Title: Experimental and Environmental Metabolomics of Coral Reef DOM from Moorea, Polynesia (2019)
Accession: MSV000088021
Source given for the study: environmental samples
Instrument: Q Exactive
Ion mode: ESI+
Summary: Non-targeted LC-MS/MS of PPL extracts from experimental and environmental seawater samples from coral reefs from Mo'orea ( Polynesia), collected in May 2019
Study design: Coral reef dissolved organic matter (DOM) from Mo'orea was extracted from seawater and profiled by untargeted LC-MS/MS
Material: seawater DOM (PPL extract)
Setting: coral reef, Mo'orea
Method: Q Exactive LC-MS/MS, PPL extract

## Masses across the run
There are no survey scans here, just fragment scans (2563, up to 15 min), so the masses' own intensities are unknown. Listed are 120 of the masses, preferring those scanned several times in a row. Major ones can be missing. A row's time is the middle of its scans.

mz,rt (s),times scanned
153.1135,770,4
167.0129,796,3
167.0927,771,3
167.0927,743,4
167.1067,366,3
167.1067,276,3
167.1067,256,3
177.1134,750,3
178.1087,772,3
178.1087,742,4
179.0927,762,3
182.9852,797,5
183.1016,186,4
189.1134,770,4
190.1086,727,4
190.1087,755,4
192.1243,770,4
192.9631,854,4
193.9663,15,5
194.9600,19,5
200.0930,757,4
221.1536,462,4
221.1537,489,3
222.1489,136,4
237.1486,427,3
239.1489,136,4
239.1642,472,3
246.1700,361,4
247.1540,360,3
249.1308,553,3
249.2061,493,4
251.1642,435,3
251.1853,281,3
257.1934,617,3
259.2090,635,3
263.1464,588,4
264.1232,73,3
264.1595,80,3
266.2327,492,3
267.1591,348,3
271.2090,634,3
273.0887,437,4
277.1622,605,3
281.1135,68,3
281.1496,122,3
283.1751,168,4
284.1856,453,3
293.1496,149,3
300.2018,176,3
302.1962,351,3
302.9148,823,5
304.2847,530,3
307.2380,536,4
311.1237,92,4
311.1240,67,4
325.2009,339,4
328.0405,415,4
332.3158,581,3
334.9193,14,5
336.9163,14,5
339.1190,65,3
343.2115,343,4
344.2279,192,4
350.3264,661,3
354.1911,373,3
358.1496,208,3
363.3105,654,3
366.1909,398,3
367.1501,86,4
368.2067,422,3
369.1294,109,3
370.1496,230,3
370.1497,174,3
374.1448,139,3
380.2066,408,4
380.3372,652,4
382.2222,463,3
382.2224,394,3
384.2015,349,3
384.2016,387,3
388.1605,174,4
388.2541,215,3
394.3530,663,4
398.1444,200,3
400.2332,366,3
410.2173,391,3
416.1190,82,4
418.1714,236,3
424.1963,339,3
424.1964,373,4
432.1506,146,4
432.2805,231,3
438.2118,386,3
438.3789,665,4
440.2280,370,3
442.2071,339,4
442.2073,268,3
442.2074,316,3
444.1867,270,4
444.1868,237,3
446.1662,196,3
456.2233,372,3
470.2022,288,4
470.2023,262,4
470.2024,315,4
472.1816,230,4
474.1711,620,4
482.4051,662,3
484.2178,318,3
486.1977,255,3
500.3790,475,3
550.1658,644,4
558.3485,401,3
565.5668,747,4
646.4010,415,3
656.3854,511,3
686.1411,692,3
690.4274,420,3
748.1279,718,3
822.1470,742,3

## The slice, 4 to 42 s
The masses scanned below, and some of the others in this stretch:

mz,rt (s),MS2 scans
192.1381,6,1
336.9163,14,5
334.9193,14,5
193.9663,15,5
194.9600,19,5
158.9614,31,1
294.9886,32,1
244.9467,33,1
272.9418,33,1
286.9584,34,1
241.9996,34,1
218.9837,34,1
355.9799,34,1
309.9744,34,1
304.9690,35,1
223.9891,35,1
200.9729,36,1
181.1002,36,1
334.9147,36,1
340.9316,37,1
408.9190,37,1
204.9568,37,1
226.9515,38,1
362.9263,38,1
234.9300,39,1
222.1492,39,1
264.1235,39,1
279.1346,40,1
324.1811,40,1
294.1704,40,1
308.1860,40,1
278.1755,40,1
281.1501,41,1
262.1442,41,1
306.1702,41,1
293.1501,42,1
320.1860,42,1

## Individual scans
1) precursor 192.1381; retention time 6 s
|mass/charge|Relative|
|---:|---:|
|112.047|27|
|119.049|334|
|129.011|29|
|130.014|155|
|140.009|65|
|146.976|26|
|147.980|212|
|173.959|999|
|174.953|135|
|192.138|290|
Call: Ion formula C12H18NO+; adduct and structure open. A better scan would help confirm this. Much of the strong signal is not assigned to this ion.

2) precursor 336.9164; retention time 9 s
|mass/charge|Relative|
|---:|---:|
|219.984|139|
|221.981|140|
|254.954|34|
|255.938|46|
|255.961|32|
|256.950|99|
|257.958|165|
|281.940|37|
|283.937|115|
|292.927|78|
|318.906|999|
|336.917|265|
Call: Ion formula C13H7Cl4O2+; adduct and structure open. What was isolated is the M+2 isotope of that ion.

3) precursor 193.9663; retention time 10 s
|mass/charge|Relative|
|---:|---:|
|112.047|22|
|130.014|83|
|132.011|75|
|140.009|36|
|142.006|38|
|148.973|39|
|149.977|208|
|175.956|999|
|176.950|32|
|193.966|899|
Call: Likely iron adduct ion: FeC7H6O3+.

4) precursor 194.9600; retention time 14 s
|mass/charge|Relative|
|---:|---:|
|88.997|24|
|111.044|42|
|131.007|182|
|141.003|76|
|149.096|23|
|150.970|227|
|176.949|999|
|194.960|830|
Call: Neutral losses: H2O to 176.949, CO2 to 150.970.

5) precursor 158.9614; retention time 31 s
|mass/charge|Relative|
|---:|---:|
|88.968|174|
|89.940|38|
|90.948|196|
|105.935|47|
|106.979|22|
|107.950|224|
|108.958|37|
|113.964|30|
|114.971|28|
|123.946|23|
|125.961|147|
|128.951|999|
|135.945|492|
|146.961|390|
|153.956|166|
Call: Likely salt cluster ion.

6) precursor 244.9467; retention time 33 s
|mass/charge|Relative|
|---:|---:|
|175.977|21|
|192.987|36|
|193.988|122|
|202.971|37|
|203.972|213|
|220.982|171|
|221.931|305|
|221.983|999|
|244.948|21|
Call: Likely inorganic or metal-containing ion.

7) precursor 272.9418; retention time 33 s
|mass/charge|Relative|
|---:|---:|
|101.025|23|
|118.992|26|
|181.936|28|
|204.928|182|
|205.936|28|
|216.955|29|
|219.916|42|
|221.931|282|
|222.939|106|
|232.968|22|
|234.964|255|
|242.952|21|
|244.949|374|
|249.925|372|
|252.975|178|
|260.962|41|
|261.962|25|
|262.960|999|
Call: Likely inorganic or metal-containing ion.

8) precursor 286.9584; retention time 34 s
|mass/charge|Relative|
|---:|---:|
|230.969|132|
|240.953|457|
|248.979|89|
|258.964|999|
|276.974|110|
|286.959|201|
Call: Likely inorganic or metal-containing ion.

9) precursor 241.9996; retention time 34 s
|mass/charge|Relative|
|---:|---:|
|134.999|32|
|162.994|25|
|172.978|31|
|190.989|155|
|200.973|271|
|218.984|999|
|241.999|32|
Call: Likely inorganic or metal-containing ion.

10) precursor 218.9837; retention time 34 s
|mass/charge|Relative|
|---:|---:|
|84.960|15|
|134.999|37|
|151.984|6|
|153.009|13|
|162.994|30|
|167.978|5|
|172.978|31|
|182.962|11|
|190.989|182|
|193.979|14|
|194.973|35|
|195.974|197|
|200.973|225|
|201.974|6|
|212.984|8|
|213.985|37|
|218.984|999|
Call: Likely inorganic or metal-containing ion.

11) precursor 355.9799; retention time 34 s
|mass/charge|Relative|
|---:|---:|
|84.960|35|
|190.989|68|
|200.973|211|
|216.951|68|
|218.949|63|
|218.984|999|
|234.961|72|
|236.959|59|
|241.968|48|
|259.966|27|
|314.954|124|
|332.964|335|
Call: Likely inorganic or metal-containing ion.

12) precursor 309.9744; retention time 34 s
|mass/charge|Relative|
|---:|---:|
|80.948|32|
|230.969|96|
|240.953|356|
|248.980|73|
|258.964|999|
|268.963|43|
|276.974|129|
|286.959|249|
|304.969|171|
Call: Likely inorganic or metal-containing ion.

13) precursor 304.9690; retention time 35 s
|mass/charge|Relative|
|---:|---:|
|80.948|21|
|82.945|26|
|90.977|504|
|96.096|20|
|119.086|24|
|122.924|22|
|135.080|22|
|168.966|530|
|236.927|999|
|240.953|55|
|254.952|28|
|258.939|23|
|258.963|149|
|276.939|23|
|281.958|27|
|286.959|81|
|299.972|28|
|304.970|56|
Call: Likely inorganic or metal-containing ion.

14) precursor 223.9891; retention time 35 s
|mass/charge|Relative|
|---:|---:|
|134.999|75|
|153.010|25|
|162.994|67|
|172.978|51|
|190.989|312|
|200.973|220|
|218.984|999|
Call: Likely metal adduct ion.

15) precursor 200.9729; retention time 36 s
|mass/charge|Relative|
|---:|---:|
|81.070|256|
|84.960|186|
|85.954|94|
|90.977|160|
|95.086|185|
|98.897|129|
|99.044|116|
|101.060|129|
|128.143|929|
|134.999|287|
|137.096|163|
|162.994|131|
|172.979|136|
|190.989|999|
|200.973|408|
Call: Likely calcium adduct ion: CaC8H3NO3+.

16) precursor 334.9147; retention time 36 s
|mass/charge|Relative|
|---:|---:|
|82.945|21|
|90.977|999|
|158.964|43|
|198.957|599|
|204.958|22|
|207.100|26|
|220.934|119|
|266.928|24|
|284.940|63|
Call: Likely inorganic or metal-containing ion.

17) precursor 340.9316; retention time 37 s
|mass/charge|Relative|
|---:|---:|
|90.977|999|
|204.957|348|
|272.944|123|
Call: Likely inorganic or metal-containing ion.

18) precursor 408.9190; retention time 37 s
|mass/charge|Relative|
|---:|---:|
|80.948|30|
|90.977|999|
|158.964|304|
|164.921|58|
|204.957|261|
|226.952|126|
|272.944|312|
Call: Likely inorganic or metal-containing ion.

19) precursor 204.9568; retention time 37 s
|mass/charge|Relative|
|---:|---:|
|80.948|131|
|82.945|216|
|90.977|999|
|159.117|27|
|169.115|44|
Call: Likely inorganic or metal-containing ion.

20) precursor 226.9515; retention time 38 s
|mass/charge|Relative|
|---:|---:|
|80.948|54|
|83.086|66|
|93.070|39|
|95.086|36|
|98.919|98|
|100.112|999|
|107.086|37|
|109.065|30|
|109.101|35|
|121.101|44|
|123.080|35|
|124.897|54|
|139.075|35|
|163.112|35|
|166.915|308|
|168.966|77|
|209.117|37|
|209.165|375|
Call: Likely salt cluster ion. A better scan would help confirm this.

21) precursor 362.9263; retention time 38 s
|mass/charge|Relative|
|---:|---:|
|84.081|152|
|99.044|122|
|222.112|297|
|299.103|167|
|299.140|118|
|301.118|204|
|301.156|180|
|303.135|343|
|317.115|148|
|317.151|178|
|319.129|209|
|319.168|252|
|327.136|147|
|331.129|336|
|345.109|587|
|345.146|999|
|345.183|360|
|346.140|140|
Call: Likely salt cluster ion. A better scan would help confirm this.

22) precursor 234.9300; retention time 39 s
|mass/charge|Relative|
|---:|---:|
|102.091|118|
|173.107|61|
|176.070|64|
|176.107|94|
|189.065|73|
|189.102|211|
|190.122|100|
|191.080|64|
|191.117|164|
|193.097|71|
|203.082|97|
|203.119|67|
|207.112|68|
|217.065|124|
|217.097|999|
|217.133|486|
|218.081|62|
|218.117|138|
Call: No confident match or formula.

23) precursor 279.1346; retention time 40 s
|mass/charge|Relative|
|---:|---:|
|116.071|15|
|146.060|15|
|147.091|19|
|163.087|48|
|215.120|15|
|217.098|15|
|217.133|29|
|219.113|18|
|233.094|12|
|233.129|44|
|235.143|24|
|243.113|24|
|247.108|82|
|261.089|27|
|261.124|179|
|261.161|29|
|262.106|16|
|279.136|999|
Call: Ion C14H19N2O4+, likely [M+H]+ of C14H18N2O4; structure open.
Peak formulas, by exact mass:
- 279.136 = precursor
- 261.124 = C14H17N2O3+ loss of H2O
- 247.108 = C13H15N2O3+ loss of CH4O
- 243.113 = C14H15N2O2+ loss of 2 H2O
- 235.143 = C13H19N2O2+ loss of CO2
- 233.129 = C13H17N2O2+ loss of CH2O2
- 219.113 = C12H15N2O2+ loss of C2H4O2
- 217.133 = C13H17N2O+ loss of CH2O3
- 217.098 = C12H13N2O2+ loss of C2H6O2
- 163.087 = C9H11N2O+ loss of C5H8O3
- 147.091 = C9H11N2+ loss of C5H8O4
- 146.060 = C9H8NO+ loss of C5H11NO3
- 116.071 = C5H10NO2+ loss of C9H9NO2

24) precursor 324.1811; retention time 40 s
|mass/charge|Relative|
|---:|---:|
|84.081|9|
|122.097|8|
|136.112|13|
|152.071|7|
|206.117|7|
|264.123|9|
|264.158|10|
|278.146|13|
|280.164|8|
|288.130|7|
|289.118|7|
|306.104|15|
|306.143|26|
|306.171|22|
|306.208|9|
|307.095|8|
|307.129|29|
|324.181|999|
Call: Ion formula probably C17H26NO5+. A better scan would help confirm this.

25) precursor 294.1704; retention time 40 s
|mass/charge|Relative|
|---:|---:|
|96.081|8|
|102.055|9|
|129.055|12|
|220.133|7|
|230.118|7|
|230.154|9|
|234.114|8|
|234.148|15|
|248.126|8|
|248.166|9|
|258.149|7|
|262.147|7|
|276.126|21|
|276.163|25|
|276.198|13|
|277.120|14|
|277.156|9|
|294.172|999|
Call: Ion formula C16H24NO4+; adduct and structure open.

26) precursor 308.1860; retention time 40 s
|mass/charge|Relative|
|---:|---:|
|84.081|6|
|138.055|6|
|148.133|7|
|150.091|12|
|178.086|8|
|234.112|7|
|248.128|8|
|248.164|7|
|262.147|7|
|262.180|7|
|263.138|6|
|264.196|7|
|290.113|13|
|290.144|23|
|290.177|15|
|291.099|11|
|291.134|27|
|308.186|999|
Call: Ion formula C17H26NO4+; adduct and structure open. A better scan would help confirm this.

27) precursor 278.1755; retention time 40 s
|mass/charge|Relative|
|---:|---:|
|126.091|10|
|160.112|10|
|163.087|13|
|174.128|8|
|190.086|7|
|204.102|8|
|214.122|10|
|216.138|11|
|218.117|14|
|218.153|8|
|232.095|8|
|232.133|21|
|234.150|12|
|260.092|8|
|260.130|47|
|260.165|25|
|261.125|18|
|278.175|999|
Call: Ion formula probably C16H24NO3+.
Peak formulas, by exact mass:
- 278.175 = precursor
- 260.165 = C16H22NO2+ loss of H2O
- 232.133 = C14H18NO2+ loss of C2H6O
- 218.117 = C13H16NO2+ loss of C3H8O
- 216.138 = C14H18NO+ loss of C2H6O2
- 214.122 = C14H16NO+
- 204.102 = C12H14NO2+ loss of C4H10O
- 190.086 = C11H12NO2+ loss of C5H12O
- 174.128 = C12H16N+ loss of C4H8O3
- 160.112 = C11H14N+ loss of C5H10O3
- 126.091 = C7H12NO+ loss of C9H12O2

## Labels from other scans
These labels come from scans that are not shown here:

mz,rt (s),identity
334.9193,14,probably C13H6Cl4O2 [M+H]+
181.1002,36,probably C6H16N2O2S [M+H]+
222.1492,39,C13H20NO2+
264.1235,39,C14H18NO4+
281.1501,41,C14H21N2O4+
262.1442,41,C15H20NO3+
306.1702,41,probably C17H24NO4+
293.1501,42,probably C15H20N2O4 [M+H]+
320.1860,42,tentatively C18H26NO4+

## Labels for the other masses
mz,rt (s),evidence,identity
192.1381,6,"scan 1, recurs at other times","probably C12H18NO+ (the spectrum may be mixed) (perhaps background, or a peak's tail)"
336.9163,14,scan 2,perhaps an isotope peak of C13H7Cl4O2+
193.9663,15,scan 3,probably an iron adduct ion
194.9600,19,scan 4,no label
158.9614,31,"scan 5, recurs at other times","probably a salt cluster ion (perhaps background, or a peak's tail)"
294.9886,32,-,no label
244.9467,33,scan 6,probably an inorganic or metal-containing ion
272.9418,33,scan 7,probably an inorganic or metal-containing ion
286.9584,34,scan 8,probably an inorganic or metal-containing ion
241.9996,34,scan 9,probably an inorganic or metal-containing ion
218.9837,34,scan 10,probably an inorganic or metal-containing ion
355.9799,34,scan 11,probably an inorganic or metal-containing ion
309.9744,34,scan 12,probably an inorganic or metal-containing ion
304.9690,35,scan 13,probably an inorganic or metal-containing ion
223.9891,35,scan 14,probably a metal adduct ion
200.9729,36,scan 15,probably a calcium adduct ion
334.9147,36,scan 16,probably an inorganic or metal-containing ion
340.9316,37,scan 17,probably an inorganic or metal-containing ion
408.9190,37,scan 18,probably an inorganic or metal-containing ion
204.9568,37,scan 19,probably an inorganic or metal-containing ion
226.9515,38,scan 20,probably a salt cluster ion
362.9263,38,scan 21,probably a salt cluster ion
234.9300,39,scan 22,no label
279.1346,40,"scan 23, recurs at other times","probably C14H18N2O4 [M+H]+ (perhaps background, or a peak's tail)"
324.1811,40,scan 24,tentatively C17H26NO5+
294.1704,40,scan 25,probably C16H24NO4+
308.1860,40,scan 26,probably C17H26NO4+
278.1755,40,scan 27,tentatively C16H24NO3+